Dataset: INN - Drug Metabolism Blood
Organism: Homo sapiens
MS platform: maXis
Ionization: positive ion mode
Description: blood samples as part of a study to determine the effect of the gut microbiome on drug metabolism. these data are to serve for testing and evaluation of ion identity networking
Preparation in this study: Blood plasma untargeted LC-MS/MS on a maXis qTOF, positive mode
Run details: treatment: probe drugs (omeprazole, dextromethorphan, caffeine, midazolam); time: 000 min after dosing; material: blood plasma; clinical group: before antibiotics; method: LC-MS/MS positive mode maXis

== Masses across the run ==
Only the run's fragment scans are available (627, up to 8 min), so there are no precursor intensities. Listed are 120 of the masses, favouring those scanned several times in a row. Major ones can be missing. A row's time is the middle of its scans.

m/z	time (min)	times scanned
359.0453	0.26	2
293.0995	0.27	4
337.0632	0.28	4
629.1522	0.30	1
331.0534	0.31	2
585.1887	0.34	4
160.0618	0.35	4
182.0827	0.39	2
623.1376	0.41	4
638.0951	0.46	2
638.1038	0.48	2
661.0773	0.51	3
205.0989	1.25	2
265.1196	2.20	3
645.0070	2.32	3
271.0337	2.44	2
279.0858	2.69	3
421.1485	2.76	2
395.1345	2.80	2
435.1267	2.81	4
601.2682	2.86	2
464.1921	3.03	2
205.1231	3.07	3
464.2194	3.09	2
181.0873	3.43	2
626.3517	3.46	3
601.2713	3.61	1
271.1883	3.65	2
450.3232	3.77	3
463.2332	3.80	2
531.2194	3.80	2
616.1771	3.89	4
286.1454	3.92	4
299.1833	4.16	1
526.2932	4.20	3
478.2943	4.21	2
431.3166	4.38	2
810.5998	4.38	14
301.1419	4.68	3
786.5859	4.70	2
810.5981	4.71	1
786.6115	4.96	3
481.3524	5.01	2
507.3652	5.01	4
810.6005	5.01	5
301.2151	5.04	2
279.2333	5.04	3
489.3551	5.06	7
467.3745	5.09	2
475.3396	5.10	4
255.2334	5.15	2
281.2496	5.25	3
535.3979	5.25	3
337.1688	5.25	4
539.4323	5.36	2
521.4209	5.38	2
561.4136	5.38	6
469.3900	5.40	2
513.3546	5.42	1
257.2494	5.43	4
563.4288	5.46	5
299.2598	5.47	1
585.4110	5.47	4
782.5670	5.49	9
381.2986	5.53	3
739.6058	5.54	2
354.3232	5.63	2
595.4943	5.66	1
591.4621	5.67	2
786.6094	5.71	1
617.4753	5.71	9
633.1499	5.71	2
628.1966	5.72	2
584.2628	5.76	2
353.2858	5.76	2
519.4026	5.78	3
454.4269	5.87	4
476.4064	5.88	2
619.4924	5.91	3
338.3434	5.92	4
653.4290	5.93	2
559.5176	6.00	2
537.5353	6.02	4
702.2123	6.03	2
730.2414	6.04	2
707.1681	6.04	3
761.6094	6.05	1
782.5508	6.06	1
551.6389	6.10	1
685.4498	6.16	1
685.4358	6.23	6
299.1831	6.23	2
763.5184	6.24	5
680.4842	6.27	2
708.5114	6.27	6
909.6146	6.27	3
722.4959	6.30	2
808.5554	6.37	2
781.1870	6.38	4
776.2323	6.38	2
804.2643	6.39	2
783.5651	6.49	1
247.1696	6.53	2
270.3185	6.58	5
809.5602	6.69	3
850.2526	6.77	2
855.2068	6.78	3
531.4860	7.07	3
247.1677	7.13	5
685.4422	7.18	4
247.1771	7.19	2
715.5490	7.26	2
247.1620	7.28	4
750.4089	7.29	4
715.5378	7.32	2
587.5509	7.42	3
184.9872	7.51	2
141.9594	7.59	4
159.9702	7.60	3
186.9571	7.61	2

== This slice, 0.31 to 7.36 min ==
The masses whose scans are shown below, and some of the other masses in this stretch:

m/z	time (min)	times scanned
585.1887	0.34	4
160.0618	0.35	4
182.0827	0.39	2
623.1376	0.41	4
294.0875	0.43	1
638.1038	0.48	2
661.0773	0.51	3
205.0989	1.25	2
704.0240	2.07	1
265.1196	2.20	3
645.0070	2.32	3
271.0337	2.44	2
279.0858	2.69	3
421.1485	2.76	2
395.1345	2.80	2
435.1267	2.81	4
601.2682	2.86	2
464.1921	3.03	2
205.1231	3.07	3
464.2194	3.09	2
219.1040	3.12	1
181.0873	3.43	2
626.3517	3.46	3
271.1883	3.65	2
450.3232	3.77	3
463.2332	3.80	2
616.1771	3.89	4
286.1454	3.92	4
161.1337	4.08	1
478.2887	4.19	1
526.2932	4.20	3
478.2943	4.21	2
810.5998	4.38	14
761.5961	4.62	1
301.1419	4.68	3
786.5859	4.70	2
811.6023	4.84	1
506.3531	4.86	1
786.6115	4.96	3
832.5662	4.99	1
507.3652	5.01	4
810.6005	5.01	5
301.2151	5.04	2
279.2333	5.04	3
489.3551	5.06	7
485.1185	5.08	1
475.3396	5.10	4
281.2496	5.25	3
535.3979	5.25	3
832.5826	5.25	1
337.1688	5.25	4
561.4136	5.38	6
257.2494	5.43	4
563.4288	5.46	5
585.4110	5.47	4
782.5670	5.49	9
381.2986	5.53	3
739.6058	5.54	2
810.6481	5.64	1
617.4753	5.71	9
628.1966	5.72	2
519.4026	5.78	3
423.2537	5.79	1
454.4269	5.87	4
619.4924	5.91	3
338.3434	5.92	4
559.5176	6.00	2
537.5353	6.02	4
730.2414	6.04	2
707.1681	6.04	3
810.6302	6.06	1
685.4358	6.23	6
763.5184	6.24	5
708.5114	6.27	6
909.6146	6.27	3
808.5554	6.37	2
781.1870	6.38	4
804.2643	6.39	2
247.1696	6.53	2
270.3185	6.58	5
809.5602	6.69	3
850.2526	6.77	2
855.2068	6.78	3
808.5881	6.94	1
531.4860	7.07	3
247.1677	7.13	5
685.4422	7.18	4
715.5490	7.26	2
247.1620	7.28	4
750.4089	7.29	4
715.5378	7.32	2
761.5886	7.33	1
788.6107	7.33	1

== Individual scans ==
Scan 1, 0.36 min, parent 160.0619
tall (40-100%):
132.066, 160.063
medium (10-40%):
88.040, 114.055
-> Losses from the precursor: CO to 132.066, CH2O2 to 114.055. Formula candidates: C6H10NO4+, score 0.59. Under C6H10NO4+: peaks explained: 132.066 C5H10NO3+, 114.055 C5H8NO2+, 88.040 C3H6NO2+.

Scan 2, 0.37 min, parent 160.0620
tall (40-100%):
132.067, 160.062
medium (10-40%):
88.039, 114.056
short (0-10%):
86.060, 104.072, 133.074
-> Likely formula C6H9NO4 ([M+H]+, ion C6H10NO4+).
Structure candidates, most likely first:
2-(2-oxomorpholin-4-yl)acetic acid, O=C(O)CN1CCOC(=O)C1 as [M+H]+ (0.11)
N-(2-hydroxyethyl)iminodiacetic acid, O=C(O)CN(CCO)CC(=O)O as [M+H-H2O]+ (0.07)
not listed (0.82)
Peak assignments:
86.060 = C4H8NO+ (loss of C2H2O3)
88.039 = C3H6NO2+ (loss of C3H4O2)
104.072 = C4H10NO2+ (loss of C2O2)
114.056 = C5H8NO2+ (loss of CH2O2)
132.067 = C5H10NO3+ (loss of CO)
160.062 = precursor

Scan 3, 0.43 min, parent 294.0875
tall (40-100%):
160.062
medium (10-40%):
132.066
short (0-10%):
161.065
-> Formula candidates: C13H16N3O3S+, score 0.09.

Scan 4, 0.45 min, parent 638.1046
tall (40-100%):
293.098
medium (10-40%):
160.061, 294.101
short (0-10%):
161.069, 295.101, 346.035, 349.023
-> Formula candidates: C26H24NO18+, score 0.11.

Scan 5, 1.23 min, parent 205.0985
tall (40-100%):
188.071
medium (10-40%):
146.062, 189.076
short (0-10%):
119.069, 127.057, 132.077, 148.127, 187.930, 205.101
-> Likely formula C11H12N2O2 ([M+H]+, ion C11H13N2O2+). This scan alone may not settle the call.
Structure candidates for C11H12N2O2 [M+H]+, most likely first:
2-(1H-indol-3-ylmethylamino)acetic acid, O=C(O)CNCc1c[nH]c2ccccc12 (0.12)
Tryptophan, NC(Cc1c[nH]c2ccccc12)C(=O)O (0.12)
Isotryptophan, NC(Cc1cc2ccccc2[nH]1)C(=O)O (0.07)
not listed (0.69)
Peak assignments:
146.062 = C9H8NO+ (loss of C2H5NO)
188.071 = C11H10NO2+ (loss of NH3)

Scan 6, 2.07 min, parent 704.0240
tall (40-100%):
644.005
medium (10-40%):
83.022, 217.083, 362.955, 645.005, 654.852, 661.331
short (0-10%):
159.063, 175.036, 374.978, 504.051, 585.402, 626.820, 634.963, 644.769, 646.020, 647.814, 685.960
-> Losses from the precursor: C2H4O2 to 644.005. Low-mass fragments fit 83.022 C3H3N2O+.

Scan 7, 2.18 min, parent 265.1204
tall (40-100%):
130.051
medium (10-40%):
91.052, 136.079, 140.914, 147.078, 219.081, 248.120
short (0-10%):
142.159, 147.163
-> [M+H]+ of C13H16N2O4; a weak lead is Phenylacetylglutamine, NC(=O)CCC(NC(=O)Cc1ccccc1)C(=O)O or something close to it. Class: Carboxylic acids and derivatives. This scan alone may not settle the call.
Structure candidates for C13H16N2O4 [M+H]+, most likely first:
Phenylacetylglutamine, NC(=O)CCC(NC(=O)Cc1ccccc1)C(=O)O (0.27)
not listed (0.73)
Peak assignments:
91.052 = C2H7N2O2+ (loss of C11H10O2)
130.051 = C5H8NO3+ (loss of C8H9NO)
147.078 = C5H11N2O3+ (loss of C8H6O)

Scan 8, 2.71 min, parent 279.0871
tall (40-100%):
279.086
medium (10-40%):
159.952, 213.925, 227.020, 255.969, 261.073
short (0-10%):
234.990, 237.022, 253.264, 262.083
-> Tentative composition C12H16NaO6+. This scan alone may not settle the call.

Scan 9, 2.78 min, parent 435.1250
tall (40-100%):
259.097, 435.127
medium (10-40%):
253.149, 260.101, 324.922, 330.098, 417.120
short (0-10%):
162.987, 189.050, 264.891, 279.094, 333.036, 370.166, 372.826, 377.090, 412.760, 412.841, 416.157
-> Tentative composition C19H24NaO10+. This scan alone may not settle the call.
Peak assignments:
259.097 = C15H15O4+ (loss of C4H9NaO6)
417.120 = C19H22NaO9+ (loss of H2O)
435.127 = precursor

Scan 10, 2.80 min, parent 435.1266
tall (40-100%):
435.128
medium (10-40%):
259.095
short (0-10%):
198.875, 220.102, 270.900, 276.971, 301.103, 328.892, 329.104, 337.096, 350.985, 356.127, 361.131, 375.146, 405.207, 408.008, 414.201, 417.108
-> Tentative composition C19H24NaO10+. This scan alone may not settle the call.

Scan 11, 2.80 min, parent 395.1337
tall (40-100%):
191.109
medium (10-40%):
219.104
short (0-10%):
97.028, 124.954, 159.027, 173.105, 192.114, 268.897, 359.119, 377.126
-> The ion is C19H23O9+. This scan alone may not settle the call. Some main peaks are unassigned, so the spectrum may be mixed.

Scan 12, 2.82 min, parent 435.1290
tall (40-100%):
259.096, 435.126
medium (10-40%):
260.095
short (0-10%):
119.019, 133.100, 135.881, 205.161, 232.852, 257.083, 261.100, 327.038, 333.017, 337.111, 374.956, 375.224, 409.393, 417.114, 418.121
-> Tentative composition C19H24NaO10+. This scan alone may not settle the call.
Peak assignments:
205.161 = C14H21O+
257.083 = C15H13O4+
327.038 = C13H11O10+ (loss of C6H13Na)
417.114 = C19H22NaO9+ (loss of H2O)
435.126 = precursor

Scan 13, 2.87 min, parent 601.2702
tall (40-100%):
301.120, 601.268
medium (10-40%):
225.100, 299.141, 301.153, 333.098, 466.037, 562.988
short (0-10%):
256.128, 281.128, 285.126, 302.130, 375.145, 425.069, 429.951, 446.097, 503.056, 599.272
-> Tentative composition C33H37N4O7+. This scan alone may not settle the call.
Peak assignments:
256.128 = C11H18N3O4+
281.128 = C17H17N2O2+
302.130 = C19H16N3O+
446.097 = C23H16N3O7+ (loss of C10H21N)
601.268 = precursor

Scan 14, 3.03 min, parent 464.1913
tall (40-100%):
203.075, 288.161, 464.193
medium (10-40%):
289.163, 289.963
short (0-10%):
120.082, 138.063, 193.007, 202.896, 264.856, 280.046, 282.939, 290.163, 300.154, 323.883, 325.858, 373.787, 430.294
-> Likely formula C23H29NO9 ([M+H]+, ion C23H30NO9+). Class: Organooxygen compounds.
Structure candidates for C23H29NO9 [M+H]+, most likely first:
COc1cc(C=CC=CC(=O)N2CCCCC2)ccc1OC1OC(C(=O)O)C(O)C(O)C1O (in silico) (0.20)
not listed (0.80)
Peak assignments:
120.082 = C8H10N+
280.046 = C12H10NO7+ (loss of C11H20O2)
288.161 = C17H22NO3+ (loss of C6H8O6)
290.163 = C13H24NO6+ (loss of C10H6O3)
464.193 = precursor

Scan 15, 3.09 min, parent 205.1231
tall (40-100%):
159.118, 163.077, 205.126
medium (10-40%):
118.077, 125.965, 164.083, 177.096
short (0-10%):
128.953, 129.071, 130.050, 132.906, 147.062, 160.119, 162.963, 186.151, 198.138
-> Losses from the precursor: C3H6 to 163.077, CH2O2 to 159.118. Formula candidates: C13H17O2+, score 0.93. Under C13H17O2+: assigned ions: 163.077 C10H11O2+, 159.118 C12H15+, 129.071 C10H9+.

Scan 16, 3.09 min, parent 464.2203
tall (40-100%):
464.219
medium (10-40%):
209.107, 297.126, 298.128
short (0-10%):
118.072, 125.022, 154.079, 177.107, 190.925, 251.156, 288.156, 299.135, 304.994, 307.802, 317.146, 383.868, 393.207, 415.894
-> Not annotated.

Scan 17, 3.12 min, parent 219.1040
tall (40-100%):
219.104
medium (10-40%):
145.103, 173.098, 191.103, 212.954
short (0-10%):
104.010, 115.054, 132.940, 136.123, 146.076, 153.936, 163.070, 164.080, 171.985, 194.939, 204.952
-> Tentative composition C13H15O3+. This scan alone may not settle the call.

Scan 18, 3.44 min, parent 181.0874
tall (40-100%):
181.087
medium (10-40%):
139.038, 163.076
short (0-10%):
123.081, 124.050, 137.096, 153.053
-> Tentative composition C10H13O3+. This scan alone may not settle the call.
Peak assignments:
123.081 = C8H11O+ (loss of C2H2O2)
137.096 = C9H13O+ (loss of CO2)
139.038 = C7H7O3+ (loss of C3H6)
153.053 = C8H9O3+ (loss of C2H4)
163.076 = C10H11O2+ (loss of H2O)
181.087 = precursor

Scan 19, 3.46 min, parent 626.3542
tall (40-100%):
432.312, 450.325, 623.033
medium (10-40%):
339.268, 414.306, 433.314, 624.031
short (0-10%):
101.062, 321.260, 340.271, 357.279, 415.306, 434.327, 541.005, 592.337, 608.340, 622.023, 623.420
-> Likely formula C32H51NO11 ([M+H]+, ion C32H52NO11+).

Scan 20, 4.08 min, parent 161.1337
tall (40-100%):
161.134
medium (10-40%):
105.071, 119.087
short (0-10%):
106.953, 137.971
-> Tentative composition C12H17+.
Peak assignments:
105.071 = C8H9+ (loss of C4H8)
119.087 = C9H11+ (loss of C3H6)
161.134 = precursor

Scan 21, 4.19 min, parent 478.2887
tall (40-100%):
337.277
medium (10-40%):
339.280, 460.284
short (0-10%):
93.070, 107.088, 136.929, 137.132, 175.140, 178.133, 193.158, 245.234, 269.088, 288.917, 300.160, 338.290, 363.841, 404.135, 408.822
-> Tentatively the lipid LPE 18:2 (C23H44NO7P, [M+H]+).
Peak assignments:
93.070 = C7H9+
137.132 = C10H17+
193.158 = C13H21O+
300.160 = C11H27NO6P+ (loss of C12H18O)
337.277 = C21H37O3+ (loss of C2H8NO4P)
460.284 = C23H43NO6P+ (loss of H2O)

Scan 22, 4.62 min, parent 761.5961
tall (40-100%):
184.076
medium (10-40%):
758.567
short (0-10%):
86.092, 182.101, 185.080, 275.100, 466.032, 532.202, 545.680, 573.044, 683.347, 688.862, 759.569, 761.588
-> Tentative composition C42H83NO8P+. What was isolated is the M+1 isotope of that ion.

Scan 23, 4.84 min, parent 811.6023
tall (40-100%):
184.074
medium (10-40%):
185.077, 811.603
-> Probably PC 38:4, C46H84NO8P, as [M+H]+. What was isolated is the M+1 isotope of that ion.

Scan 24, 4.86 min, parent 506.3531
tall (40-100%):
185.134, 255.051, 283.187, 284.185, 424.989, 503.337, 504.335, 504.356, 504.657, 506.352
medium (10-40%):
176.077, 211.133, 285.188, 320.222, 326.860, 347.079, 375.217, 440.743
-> Tentative composition C28H50NaO6+. What was isolated is the M+1 isotope of that ion.

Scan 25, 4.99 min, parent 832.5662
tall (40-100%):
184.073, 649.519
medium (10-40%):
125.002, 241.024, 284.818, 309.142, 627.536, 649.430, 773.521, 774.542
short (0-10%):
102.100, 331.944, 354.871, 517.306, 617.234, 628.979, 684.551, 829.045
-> Tentative composition C44H83NO11P+.
Structure candidates for C44H82NO11P [M+H]+, most likely first:
p-isopgf2-pc, CCCCCCCCCCCCCCCC(=O)OCC(COP(=O)([O-])OCC[N+](C)(C)C)OC(=O)CCCC=CCC1C(O)CC(O)C1C=CC(O)CCCCC (0.21)
not listed (0.79)
Peak assignments:
184.073 = C5H15NO4P+
241.024 = C10H10O5P+
627.536 = C41H71O4+

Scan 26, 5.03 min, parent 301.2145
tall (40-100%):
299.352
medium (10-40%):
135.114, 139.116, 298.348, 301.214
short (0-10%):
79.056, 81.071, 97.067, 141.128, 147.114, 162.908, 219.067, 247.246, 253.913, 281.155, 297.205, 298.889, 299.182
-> The ion is C18H30NaO2+. Another ion of the same compound would help confirm this. Some main peaks are unassigned, so the spectrum may be mixed.

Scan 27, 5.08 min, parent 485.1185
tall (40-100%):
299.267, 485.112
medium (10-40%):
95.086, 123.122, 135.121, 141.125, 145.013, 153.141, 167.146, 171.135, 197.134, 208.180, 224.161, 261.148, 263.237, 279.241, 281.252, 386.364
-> Low-mass fragments fit 95.086 C7H11+.

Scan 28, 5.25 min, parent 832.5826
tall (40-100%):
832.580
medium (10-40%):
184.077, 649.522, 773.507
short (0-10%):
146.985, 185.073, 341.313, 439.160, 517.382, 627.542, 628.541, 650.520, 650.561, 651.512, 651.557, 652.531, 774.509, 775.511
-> Tentative composition C46H84NNaO8P+. Class: Glycerophospholipids.
Peak assignments:
146.985 = C4H4O4P+
184.077 = C12H10NO+
773.507 = C43H75NaO8P+ (loss of C3H9N)
832.580 = precursor

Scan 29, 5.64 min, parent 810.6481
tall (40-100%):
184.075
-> Tentative composition C47H89NO7P+.

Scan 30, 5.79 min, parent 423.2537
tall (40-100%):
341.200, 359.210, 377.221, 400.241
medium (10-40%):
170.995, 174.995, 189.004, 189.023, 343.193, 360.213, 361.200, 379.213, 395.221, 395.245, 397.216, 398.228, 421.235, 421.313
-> Losses from the precursor: C2H4 to 395.221.

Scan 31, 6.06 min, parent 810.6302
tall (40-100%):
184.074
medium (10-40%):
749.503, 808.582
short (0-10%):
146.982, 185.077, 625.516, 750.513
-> Tentative composition C47H89NO7P+. This scan alone may not settle the call.
Peak assignments:
146.982 = C4H4O4P+
625.516 = C34H74O7P+ (loss of C13H15N)

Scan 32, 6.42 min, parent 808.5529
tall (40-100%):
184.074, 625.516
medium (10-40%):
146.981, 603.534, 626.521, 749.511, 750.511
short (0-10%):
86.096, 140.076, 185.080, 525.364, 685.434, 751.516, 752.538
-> Tentative composition C45H79NO9P+.
Peak assignments:
86.096 = C5H12N+
603.534 = C39H71O4+
749.511 = C43H74O8P+ (loss of C2H5NO)
750.511 = C42H73NO8P+ (loss of C3H6O)

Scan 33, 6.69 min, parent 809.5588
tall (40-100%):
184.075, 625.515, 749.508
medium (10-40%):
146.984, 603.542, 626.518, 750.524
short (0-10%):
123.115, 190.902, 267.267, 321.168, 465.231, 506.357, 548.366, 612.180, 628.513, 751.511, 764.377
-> Tentative composition C46H79N2NaO6P+. Another ion of the same compound would help confirm this.
Peak assignments:
146.984 = C4H4O4P+
267.267 = C18H35O+
749.508 = C43H71N2NaO5P+ (loss of C3H8O)

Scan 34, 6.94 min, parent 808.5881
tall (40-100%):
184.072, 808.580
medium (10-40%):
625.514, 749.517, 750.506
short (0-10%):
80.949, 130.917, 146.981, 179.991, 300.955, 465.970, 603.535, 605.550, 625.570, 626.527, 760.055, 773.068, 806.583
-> Probably PC 38:5, C46H82NO8P, as [M+H]+.
Peak assignments:
184.072 = C5H15NO4P+
603.535 = C39H71O4+
605.550 = C39H73O4+
749.517 = C43H74O8P+ (loss of C3H9N)
750.506 = C42H73NO8P+ (loss of C4H10)
808.580 = precursor

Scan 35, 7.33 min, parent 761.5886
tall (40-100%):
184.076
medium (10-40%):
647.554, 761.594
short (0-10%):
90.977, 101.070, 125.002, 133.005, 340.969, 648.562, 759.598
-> Probably PC 34:1, C42H82NO8P, as [M+H]+. What was isolated is the M+1 isotope of that ion.

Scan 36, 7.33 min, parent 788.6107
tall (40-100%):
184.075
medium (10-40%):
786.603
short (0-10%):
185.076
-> Tentative composition C44H85NO8P+. What was isolated is the M+2 isotope of that ion.

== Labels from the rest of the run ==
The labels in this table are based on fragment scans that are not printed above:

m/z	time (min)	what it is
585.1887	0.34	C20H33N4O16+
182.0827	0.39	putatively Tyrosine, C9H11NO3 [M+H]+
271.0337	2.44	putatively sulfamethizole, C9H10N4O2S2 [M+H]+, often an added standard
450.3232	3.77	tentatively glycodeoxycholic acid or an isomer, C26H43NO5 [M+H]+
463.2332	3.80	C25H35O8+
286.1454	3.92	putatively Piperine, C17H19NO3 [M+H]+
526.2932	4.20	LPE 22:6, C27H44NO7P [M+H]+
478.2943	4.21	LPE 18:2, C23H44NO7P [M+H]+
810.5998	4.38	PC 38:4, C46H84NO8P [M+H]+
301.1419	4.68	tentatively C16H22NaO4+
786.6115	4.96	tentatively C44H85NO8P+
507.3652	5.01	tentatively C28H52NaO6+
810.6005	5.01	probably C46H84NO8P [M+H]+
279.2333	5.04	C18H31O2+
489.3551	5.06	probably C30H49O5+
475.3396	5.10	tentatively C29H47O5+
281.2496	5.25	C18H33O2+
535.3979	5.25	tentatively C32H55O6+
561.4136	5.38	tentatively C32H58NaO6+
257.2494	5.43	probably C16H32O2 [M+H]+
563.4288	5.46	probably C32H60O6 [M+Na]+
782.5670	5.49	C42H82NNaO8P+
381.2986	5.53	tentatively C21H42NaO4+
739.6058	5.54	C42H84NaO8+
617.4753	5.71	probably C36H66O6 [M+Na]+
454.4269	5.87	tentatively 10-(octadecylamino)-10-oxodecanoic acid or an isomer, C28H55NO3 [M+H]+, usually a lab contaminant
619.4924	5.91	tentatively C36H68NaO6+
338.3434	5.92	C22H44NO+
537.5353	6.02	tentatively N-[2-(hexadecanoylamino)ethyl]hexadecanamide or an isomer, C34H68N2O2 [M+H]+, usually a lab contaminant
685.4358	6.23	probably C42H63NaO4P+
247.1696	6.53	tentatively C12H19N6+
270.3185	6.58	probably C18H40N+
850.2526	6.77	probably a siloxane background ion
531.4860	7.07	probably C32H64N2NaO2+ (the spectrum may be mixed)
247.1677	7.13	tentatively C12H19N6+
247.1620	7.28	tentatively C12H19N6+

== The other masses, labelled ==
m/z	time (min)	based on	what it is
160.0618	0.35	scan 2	probably C6H9NO4 [M+H]+
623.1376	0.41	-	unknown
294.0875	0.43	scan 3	unknown
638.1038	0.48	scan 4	unknown
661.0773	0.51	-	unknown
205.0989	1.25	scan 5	probably C11H12N2O2 [M+H]+
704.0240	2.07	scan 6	unknown
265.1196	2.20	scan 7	tentatively Phenylacetylglutamine or an isomer, C13H16N2O4 [M+H]+
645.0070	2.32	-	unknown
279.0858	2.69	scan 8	tentatively C12H16NaO6+
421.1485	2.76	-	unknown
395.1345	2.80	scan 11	probably C19H23O9+ (the spectrum may be mixed)
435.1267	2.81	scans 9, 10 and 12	tentatively C19H24NaO10+
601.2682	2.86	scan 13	tentatively C33H37N4O7+
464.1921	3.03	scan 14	probably C23H29NO9 [M+H]+
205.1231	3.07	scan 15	unknown
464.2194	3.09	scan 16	unknown
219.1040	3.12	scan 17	tentatively C13H15O3+
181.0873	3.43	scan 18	tentatively C10H13O3+
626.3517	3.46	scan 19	probably C32H51NO11 [M+H]+
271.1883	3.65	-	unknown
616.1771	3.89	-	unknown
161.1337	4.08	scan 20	tentatively C12H17+
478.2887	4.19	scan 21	tentatively LPE 18:2, C23H44NO7P [M+H]+
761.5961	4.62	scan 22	perhaps an isotope peak of C42H83NO8P+
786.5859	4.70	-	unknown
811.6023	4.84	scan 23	perhaps an isotope peak of C46H85NO8P+
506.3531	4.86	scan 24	perhaps an isotope peak of C28H50NaO6+
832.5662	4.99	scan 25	tentatively C44H83NO11P+
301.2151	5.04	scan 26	probably C18H30NaO2+ (the spectrum may be mixed)
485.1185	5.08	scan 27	unknown
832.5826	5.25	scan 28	tentatively C46H84NNaO8P+
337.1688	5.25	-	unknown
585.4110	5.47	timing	probably [M+2Na-H]+ of the molecule that gives 563.4288 (C32H60O6)
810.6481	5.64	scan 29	tentatively C47H89NO7P+
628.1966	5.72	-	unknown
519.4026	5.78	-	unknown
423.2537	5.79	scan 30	unknown
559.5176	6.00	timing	probably [M+Na]+ of the molecule that gives 537.5353 (tentatively N-[2-(hexadecanoylamino)ethyl]hexadecanamide or an isomer), usually a lab contaminant
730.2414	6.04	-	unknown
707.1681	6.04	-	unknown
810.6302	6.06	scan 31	tentatively C47H89NO7P+
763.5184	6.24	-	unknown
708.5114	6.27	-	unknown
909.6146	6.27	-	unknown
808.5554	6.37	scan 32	tentatively C45H79NO9P+
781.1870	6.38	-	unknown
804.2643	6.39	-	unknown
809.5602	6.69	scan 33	tentatively C46H79N2NaO6P+
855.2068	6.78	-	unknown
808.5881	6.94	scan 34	likely PC 38:5, C46H82NO8P [M+H]+
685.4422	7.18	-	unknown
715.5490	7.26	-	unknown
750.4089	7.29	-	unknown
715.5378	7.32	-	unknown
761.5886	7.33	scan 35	perhaps an isotope peak of C42H83NO8P+
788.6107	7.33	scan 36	perhaps an isotope peak of C44H85NO8P+

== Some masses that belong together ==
- At 5.46 min, 2 masses probably come from one molecule, C32H60O6: 563.4288 [M+Na]+ and 585.4110 [M+2Na-H]+.
- At 6.02 min, 2 masses probably come from one molecule, tentatively N-[2-(hexadecanoylamino)ethyl]hexadecanamide or an isomer (C34H68N2O2), usually a lab contaminant: 537.5353 [M+H]+ and 559.5176 [M+Na]+.